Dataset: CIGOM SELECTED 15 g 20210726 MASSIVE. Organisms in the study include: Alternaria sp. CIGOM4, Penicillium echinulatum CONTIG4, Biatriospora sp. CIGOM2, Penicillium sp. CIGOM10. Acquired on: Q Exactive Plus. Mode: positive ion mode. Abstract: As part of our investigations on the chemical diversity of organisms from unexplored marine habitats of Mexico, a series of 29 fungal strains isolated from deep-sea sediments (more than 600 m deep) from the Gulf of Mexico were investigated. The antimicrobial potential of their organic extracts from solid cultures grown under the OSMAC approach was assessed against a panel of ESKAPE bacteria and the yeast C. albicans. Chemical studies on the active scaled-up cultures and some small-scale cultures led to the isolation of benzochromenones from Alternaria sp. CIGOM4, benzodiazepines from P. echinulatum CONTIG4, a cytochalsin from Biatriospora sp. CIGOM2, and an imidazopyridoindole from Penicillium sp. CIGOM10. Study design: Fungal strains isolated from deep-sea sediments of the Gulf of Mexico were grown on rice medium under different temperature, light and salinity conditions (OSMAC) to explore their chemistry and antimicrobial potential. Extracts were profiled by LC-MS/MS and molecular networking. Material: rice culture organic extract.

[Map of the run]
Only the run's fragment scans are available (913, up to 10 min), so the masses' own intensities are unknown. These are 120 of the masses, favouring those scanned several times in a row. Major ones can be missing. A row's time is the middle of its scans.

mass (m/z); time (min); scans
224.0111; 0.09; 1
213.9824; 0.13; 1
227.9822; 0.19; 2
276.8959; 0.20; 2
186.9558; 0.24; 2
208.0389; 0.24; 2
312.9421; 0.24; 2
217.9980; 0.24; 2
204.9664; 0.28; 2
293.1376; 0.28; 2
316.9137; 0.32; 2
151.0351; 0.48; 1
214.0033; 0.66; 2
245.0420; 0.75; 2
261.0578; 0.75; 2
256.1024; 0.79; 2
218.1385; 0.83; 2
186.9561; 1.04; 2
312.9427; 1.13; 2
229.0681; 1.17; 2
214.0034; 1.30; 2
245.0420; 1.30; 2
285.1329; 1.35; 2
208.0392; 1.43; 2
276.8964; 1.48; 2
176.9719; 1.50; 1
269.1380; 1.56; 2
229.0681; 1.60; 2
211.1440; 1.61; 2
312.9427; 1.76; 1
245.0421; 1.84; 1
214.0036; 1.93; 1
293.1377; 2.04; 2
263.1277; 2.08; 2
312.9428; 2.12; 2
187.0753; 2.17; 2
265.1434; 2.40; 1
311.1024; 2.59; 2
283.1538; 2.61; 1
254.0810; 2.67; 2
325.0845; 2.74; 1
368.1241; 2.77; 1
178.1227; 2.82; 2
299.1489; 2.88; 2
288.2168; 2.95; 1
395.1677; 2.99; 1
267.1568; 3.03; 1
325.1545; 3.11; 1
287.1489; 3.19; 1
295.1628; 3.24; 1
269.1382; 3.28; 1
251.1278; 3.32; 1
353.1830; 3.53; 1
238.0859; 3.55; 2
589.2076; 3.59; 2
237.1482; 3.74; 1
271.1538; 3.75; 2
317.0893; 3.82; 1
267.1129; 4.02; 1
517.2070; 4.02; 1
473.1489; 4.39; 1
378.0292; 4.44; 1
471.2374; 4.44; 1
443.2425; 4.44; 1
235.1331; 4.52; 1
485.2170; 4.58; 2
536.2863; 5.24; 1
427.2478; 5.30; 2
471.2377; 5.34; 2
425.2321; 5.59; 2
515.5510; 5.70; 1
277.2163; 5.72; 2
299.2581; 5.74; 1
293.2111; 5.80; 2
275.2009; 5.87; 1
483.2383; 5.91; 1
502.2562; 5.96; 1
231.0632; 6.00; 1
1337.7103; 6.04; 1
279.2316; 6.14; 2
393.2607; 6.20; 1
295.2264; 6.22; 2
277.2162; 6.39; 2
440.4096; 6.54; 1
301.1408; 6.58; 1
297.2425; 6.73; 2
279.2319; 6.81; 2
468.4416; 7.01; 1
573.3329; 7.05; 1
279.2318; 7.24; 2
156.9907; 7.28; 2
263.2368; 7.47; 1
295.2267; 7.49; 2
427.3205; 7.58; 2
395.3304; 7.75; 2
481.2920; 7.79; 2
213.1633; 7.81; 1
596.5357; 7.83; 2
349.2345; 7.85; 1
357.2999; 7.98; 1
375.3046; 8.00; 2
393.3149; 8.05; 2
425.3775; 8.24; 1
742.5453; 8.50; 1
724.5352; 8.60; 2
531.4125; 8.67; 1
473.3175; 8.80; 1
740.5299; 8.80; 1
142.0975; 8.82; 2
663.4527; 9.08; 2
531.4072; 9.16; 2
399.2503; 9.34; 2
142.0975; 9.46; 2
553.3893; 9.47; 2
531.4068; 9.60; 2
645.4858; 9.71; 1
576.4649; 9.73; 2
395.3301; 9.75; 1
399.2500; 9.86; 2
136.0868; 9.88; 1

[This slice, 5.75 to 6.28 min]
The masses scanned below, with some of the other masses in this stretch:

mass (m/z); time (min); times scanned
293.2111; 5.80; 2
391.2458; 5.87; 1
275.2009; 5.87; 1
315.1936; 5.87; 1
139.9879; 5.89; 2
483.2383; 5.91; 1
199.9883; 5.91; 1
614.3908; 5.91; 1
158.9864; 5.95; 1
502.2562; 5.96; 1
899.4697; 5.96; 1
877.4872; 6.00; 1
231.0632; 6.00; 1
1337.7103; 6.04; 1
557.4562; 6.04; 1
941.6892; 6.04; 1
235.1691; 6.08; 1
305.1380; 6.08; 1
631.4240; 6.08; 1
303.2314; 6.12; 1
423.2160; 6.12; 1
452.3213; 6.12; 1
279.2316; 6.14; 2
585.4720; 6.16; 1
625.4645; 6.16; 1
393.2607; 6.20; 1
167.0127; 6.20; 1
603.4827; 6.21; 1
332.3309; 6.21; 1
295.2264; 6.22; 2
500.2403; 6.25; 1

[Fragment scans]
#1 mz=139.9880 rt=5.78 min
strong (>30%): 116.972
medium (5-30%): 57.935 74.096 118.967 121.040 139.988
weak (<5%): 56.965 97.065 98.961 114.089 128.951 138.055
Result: Likely inorganic or metal-containing ion.

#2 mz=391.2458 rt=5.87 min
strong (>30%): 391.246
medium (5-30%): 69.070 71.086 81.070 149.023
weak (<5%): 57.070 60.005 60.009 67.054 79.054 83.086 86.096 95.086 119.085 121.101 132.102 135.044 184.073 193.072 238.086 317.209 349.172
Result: Low-mass fragments fit 132.102 C6H14NO2+, 121.101 C9H13+, 119.085 C9H11+, 95.086 C7H11+, 86.096 C5H12N+, 83.086 C6H11+, 81.070 C6H9+, 79.054 C6H7+, 71.086 C5H11+, 69.070 C5H9+, 67.054 C5H7+, 57.070 C4H9+.

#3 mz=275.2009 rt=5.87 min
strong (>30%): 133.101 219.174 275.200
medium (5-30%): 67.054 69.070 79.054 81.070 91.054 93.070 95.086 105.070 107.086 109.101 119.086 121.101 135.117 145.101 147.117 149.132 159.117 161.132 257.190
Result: Ion formula C18H27O2+; adduct and structure open.
Assigned peaks: 67.054 C5H7+; 69.070 C5H9+; 79.054 C6H7+ loss of C12H20O2; 81.070 C6H9+ loss of C12H18O2; 91.054 C7H7+ loss of C11H20O2; 93.070 C7H9+ loss of C11H18O2; 95.086 C7H11+ loss of C11H16O2; 105.070 C8H9+ loss of C10H18O2; 107.086 C8H11+ loss of C10H16O2; 109.101 C8H13+ loss of C10H14O2; 119.086 C9H11+ loss of C9H16O2; 121.101 C9H13+ loss of C9H14O2; 133.101 C10H13+ loss of C8H14O2; 135.117 C10H15+ loss of C8H12O2; 145.101 C11H13+ loss of C7H14O2; 147.117 C11H15+ loss of C7H12O2; 149.132 C11H17+ loss of C7H10O2; 159.117 C12H15+ loss of C6H12O2; 161.132 C12H17+ loss of C6H10O2; 219.174 C15H23O+ loss of C3H4O; 257.190 C18H25O+ loss of H2O; 275.200 precursor

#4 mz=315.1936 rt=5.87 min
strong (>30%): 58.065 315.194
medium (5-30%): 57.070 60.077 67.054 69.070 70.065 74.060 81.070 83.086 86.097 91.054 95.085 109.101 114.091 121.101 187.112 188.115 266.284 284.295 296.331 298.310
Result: Low-mass fragments fit 121.101 C9H13+, 114.091 C6H12NO+, 109.101 C8H13+, 95.085 C7H11+, 91.054 C7H7+, 86.097 C5H12N+, 83.086 C6H11+, 81.070 C6H9+, 74.060 C3H8NO+, 70.065 C4H8N+, 69.070 C5H9+, 67.054 C5H7+, 58.065 C3H8N+, 57.070 C4H9+.

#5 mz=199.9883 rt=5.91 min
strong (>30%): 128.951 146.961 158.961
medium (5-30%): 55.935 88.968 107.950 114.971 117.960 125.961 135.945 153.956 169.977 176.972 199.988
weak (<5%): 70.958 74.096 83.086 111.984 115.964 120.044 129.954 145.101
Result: Likely inorganic or metal-containing ion.

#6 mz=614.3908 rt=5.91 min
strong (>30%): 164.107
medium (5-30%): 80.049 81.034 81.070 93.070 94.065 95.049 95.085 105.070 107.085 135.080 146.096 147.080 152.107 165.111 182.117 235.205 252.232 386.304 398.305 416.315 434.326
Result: Low-mass fragments fit 164.107 C10H14NO+, 152.107 C9H14NO+, 146.096 C10H12N+, 135.080 C9H11O+, 107.085 C8H11+, 105.070 C8H9+, 95.085 C7H11+, 95.049 C6H7O+, 94.065 C6H8N+, 93.070 C7H9+, 81.070 C6H9+, 81.034 C5H5O+, 80.049 C5H6N+. Candidate ion formulas, none certain: C32H56NO10+ 0.23.

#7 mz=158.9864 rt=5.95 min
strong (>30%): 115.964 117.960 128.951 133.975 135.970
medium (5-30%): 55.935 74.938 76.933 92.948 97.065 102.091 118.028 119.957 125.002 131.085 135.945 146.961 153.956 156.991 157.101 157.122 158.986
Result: Likely inorganic or metal-containing ion.

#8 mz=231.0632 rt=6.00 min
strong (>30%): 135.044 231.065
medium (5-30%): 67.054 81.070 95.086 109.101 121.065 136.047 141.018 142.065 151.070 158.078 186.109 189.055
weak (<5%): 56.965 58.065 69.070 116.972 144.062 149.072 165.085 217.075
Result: Ion formula probably C13H11O4+.
Assigned peaks: 67.054 C5H7+ loss of C8H4O4; 135.044 C8H7O2+ loss of C5H4O2; 141.018 C6H5O4+ loss of C7H6; 189.055 C11H9O3+ loss of C2H2O; 231.065 precursor

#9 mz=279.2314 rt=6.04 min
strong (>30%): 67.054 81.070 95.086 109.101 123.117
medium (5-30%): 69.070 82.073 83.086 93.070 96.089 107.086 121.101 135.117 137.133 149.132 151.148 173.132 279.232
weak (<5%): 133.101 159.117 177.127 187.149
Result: Ion formula C18H31O2+; adduct and structure open. Likely class: Fatty Acyls.
Assigned peaks: 67.054 C5H7+; 69.070 C5H9+; 81.070 C6H9+ loss of C12H22O2; 83.086 C6H11+ loss of C12H20O2; 93.070 C7H9+ loss of C11H22O2; 95.086 C7H11+ loss of C11H20O2; 107.086 C8H11+ loss of C10H20O2; 109.101 C8H13+ loss of C10H18O2; 121.101 C9H13+ loss of C9H18O2; 123.117 C9H15+ loss of C9H16O2; 133.101 C10H13+ loss of C8H18O2; 135.117 C10H15+ loss of C8H16O2; 137.133 C10H17+ loss of C8H14O2; 149.132 C11H17+ loss of C7H14O2; 151.148 C11H19+ loss of C7H12O2; 177.127 C12H17O+ loss of C6H14O; 279.232 precursor

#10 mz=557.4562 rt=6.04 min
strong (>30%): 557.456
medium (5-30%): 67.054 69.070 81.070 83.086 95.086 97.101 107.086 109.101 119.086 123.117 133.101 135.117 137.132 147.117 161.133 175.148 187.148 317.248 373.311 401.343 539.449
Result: Ion formula C36H61O4+; adduct and structure open.
Assigned peaks: 67.054 C5H7+; 69.070 C5H9+; 81.070 C6H9+; 83.086 C6H11+; 95.086 C7H11+; 97.101 C7H13+; 107.086 C8H11+; 109.101 C8H13+; 119.086 C9H11+; 123.117 C9H15+; 133.101 C10H13+; 135.117 C10H15+; 137.132 C10H17+; 147.117 C11H15+; 161.133 C12H17+; 175.148 C13H19+; 187.148 C14H19+; 317.248 C21H33O2+; 373.311 C25H41O2+ loss of C11H20O2; 557.456 precursor

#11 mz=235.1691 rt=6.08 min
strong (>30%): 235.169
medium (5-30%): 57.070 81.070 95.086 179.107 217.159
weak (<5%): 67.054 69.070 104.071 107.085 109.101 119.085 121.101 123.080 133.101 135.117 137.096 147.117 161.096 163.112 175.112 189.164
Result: Ion C15H23O2+, likely [M+H]+ of C15H22O2; structure open.
Assigned peaks: 57.070 C4H9+ loss of C11H14O2; 67.054 C5H7+ loss of C10H16O2; 69.070 C5H9+ loss of C10H14O2; 81.070 C6H9+ loss of C9H14O2; 95.086 C7H11+ loss of C8H12O2; 107.085 C8H11+ loss of C7H12O2; 109.101 C8H13+ loss of C7H10O2; 119.085 C9H11+ loss of C6H12O2; 121.101 C9H13+ loss of C6H10O2; 123.080 C8H11O+ loss of C7H12O; 133.101 C10H13+ loss of C5H10O2; 135.117 C10H15+ loss of C5H8O2; 137.096 C9H13O+ loss of C6H10O; 147.117 C11H15+ loss of C4H8O2; 161.096 C11H13O+ loss of C4H10O; 163.112 C11H15O+ loss of C4H8O; 175.112 C12H15O+ loss of C3H8O; 179.107 C11H15O2+ loss of C4H8; 189.164 C14H21+ loss of CH2O2; 217.159 C15H21O+ loss of H2O; 235.169 precursor

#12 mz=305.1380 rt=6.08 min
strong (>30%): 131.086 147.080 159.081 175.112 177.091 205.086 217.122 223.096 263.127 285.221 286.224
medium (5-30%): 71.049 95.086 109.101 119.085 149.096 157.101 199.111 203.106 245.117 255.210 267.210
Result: Ion formula probably C17H21O5+.
Assigned peaks: 71.049 C4H7O+; 95.086 C7H11+; 109.101 C8H13+ loss of C9H8O5; 119.085 C9H11+ loss of C8H10O5; 131.086 C10H11+ loss of C7H10O5; 147.080 C10H11O+ loss of C7H10O4; 149.096 C10H13O+ loss of C7H8O4; 157.101 C12H13+ loss of C5H8O5; 159.081 C11H11O+ loss of C6H10O4; 175.112 C12H15O+ loss of C5H6O4; 177.091 C11H13O2+ loss of C6H8O3; 199.111 C14H15O+ loss of C3H6O4; 203.106 C13H15O2+ loss of C4H6O3; 205.086 C12H13O3+ loss of C5H8O2; 217.122 C14H17O2+ loss of C3H4O3; 223.096 C12H15O4+ loss of C5H6O; 245.117 C15H17O3+ loss of C2H4O2; 263.127 C15H19O4+ loss of C2H2O

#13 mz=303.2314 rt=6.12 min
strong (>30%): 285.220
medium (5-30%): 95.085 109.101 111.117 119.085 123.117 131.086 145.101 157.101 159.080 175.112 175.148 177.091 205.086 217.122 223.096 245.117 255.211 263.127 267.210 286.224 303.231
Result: Ion formula C20H31O2+; adduct and structure open.
Assigned peaks: 95.085 C7H11+; 109.101 C8H13+ loss of C12H18O2; 111.117 C8H15+ loss of C12H16O2; 119.085 C9H11+ loss of C11H20O2; 123.117 C9H15+ loss of C11H16O2; 131.086 C10H11+ loss of C10H20O2; 145.101 C11H13+ loss of C9H18O2; 157.101 C12H13+ loss of C8H18O2; 159.080 C11H11O+ loss of C9H20O; 175.112 C12H15O+ loss of C8H16O; 175.148 C13H19+ loss of C7H12O2; 177.091 C11H13O2+ loss of C9H18; 217.122 C14H17O2+ loss of C6H14; 255.211 C19H27+ loss of CH4O2; 267.210 C20H27+ loss of 2 H2O; 303.231 precursor

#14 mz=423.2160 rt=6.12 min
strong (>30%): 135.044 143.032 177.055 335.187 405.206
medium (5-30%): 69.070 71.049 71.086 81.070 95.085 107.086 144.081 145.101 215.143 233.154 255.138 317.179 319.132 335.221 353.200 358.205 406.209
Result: Neutral losses: H2O to 405.206. Low-mass fragments fit 145.101 C11H13+, 144.081 C10H10N+, 107.086 C8H11+, 95.085 C7H11+, 81.070 C6H9+, 71.086 C5H11+, 71.049 C4H7O+, 69.070 C5H9+.

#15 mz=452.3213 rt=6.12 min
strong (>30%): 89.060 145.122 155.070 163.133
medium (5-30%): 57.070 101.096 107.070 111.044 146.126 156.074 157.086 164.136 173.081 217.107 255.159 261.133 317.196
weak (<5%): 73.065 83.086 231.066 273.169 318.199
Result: [M+NH4]+ of C22H42O8, probably Bis[2-(2-butoxyethoxy)ethyl] hexandioate, CCCCOCCOCCOC(=O)CCCCC(=O)OCCOCCOCCCC.
Structure candidates for C22H42O8 [M+NH4]+, most likely first: Bis[2-(2-butoxyethoxy)ethyl] hexandioate, CCCCOCCOCCOC(=O)CCCCC(=O)OCCOCCOCCCC (0.71); bis[2-(2-butoxyethoxy)ethyl] 2-propylpropanedioate, CCCCOCCOCCOC(=O)C(CCC)C(=O)OCCOCCOCCCC (0.03); none of these (0.26)
Assigned peaks: 57.070 C4H9+; 73.065 C4H9O+; 89.060 C4H9O2+; 101.096 C6H13O+; 107.070 C4H11O3+; 111.044 C6H7O2+; 145.122 C8H17O2+; 155.070 C8H11O3+; 157.086 C8H13O3+; 163.133 C8H19O3+; 173.081 C8H13O4+; 217.107 C10H17O5+

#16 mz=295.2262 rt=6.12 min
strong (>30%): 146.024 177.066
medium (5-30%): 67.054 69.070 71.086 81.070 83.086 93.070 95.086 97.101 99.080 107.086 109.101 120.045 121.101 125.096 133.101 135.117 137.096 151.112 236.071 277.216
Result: Ion formula C18H31O3+; adduct and structure open.
Assigned peaks: 67.054 C5H7+; 69.070 C5H9+; 71.086 C5H11+; 81.070 C6H9+; 83.086 C6H11+; 93.070 C7H9+; 95.086 C7H11+; 97.101 C7H13+ loss of C11H18O3; 99.080 C6H11O+ loss of C12H20O2; 107.086 C8H11+ loss of C10H20O3; 109.101 C8H13+ loss of C10H18O3; 121.101 C9H13+ loss of C9H18O3; 125.096 C8H13O+ loss of C10H18O2; 133.101 C10H13+ loss of C8H18O3; 135.117 C10H15+ loss of C8H16O3; 137.096 C9H13O+ loss of C9H18O2; 151.112 C10H15O+ loss of C8H16O2; 277.216 C18H29O2+ loss of H2O

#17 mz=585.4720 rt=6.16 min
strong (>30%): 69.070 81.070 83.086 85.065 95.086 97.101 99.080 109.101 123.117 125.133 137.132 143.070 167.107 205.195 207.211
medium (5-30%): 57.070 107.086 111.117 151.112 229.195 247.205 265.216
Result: Candidate ion formulas, none certain: C34H65O7+ 0.88. Top candidate: [M+H]+ of C34H64O7. If C34H65O7+: assigned ions: 265.216 C17H29O2+, 247.205 C17H27O+, 229.195 C17H25+, 207.211 C15H27+, 205.195 C15H25+, 167.107 C10H15O2+, 151.112 C10H15O+, 143.070 C7H11O3+, 137.132 C10H17+, 125.133 C9H17+, 123.117 C9H15+, 111.117 C8H15+, 109.101 C8H13+, 107.086 C8H11+, 99.080 C6H11O+, 97.101 C7H13+, 95.086 C7H11+, 85.065 C5H9O+, 83.086 C6H11+, 81.070 C6H9+, 69.070 C5H9+, 57.070 C4H9+.

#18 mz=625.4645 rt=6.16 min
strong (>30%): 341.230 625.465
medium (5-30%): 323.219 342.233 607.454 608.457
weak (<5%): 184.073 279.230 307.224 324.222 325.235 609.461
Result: Neutral losses: H2O to 607.454.

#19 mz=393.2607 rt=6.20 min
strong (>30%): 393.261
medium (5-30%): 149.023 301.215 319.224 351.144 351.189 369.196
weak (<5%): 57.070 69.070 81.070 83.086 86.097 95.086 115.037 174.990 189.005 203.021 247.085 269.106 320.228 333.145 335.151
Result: Low-mass fragments fit 95.086 C7H11+, 86.097 C5H12N+, 83.086 C6H11+, 81.070 C6H9+, 69.070 C5H9+, 57.070 C4H9+.

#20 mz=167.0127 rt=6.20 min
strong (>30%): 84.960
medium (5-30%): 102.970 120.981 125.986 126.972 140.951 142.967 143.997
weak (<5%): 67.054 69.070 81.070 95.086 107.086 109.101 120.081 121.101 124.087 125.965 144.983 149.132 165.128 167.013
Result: Likely inorganic or metal-containing ion.

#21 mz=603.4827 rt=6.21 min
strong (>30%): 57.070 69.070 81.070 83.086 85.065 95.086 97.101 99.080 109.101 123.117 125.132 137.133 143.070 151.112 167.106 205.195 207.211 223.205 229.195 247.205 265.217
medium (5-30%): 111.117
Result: Candidate ion formulas, none certain: C34H67O8+ 0.90. Top candidate: [M+H]+ of C34H66O8. If C34H67O8+: fragment formulas: 265.217 C17H29O2+, 247.205 C17H27O+, 229.195 C17H25+, 223.205 C15H27O+, 207.211 C15H27+, 205.195 C15H25+, 167.106 C10H15O2+, 151.112 C10H15O+, 143.070 C7H11O3+, 137.133 C10H17+, 125.132 C9H17+, 123.117 C9H15+, 111.117 C8H15+, 109.101 C8H13+, 99.080 C6H11O+, 97.101 C7H13+, 95.086 C7H11+, 85.065 C5H9O+, 83.086 C6H11+, 81.070 C6H9+, 69.070 C5H9+, 57.070 C4H9+.

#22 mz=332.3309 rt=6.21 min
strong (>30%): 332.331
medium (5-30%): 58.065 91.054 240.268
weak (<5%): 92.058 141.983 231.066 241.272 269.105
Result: Ion formula C23H42N+; adduct and structure open.
Assigned peaks: 58.065 C3H8N+; 91.054 C7H7+; 240.268 C16H34N+ loss of C7H8; 332.331 precursor

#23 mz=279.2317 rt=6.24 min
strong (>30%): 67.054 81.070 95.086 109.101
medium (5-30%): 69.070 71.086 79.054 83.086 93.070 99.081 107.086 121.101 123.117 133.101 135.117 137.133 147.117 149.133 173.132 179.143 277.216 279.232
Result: Ion formula C18H31O2+; adduct and structure open.
Assigned peaks: 67.054 C5H7+; 69.070 C5H9+; 71.086 C5H11+; 79.054 C6H7+; 81.070 C6H9+ loss of C12H22O2; 83.086 C6H11+ loss of C12H20O2; 93.070 C7H9+ loss of C11H22O2; 95.086 C7H11+ loss of C11H20O2; 99.081 C6H11O+ loss of C12H20O; 107.086 C8H11+ loss of C10H20O2; 109.101 C8H13+ loss of C10H18O2; 121.101 C9H13+ loss of C9H18O2; 123.117 C9H15+ loss of C9H16O2; 133.101 C10H13+ loss of C8H18O2; 135.117 C10H15+ loss of C8H16O2; 137.133 C10H17+ loss of C8H14O2; 147.117 C11H15+ loss of C7H16O2; 149.133 C11H17+ loss of C7H14O2; 179.143 C12H19O+ loss of C6H12O; 279.232 precursor

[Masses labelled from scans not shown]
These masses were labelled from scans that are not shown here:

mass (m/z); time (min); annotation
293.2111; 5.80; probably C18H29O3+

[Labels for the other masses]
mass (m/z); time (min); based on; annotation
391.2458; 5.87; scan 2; not assigned
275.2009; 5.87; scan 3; C18H27O2+
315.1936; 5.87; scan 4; not assigned
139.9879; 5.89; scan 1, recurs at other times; probably an inorganic or metal-containing ion (perhaps background, or a peak's tail)
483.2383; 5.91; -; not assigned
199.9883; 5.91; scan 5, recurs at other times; probably an inorganic or metal-containing ion (perhaps background, or a peak's tail)
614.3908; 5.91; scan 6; not assigned
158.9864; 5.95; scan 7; probably an inorganic or metal-containing ion
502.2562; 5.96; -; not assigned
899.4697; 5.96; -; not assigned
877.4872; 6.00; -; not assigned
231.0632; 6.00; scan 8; tentatively C13H11O4+
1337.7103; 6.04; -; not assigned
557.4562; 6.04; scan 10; C36H61O4+
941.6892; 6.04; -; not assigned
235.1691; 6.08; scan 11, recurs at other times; probably C15H22O2 [M+H]+ (perhaps background, or a peak's tail)
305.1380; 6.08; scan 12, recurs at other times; tentatively C17H21O5+ (perhaps background, or a peak's tail)
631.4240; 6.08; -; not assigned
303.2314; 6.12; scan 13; C20H31O2+
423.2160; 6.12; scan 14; not assigned
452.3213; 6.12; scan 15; likely Bis[2-(2-butoxyethoxy)ethyl] hexandioate, C22H42O8 [M+NH4]+, usually a lab contaminant
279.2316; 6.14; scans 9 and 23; C18H31O2+
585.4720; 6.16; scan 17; not assigned
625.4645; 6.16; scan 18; not assigned
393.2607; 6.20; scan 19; not assigned
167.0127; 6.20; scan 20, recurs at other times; probably an inorganic or metal-containing ion (perhaps background, or a peak's tail)
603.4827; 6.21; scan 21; not assigned
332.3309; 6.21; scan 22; C23H42N+
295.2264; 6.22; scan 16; C18H31O3+
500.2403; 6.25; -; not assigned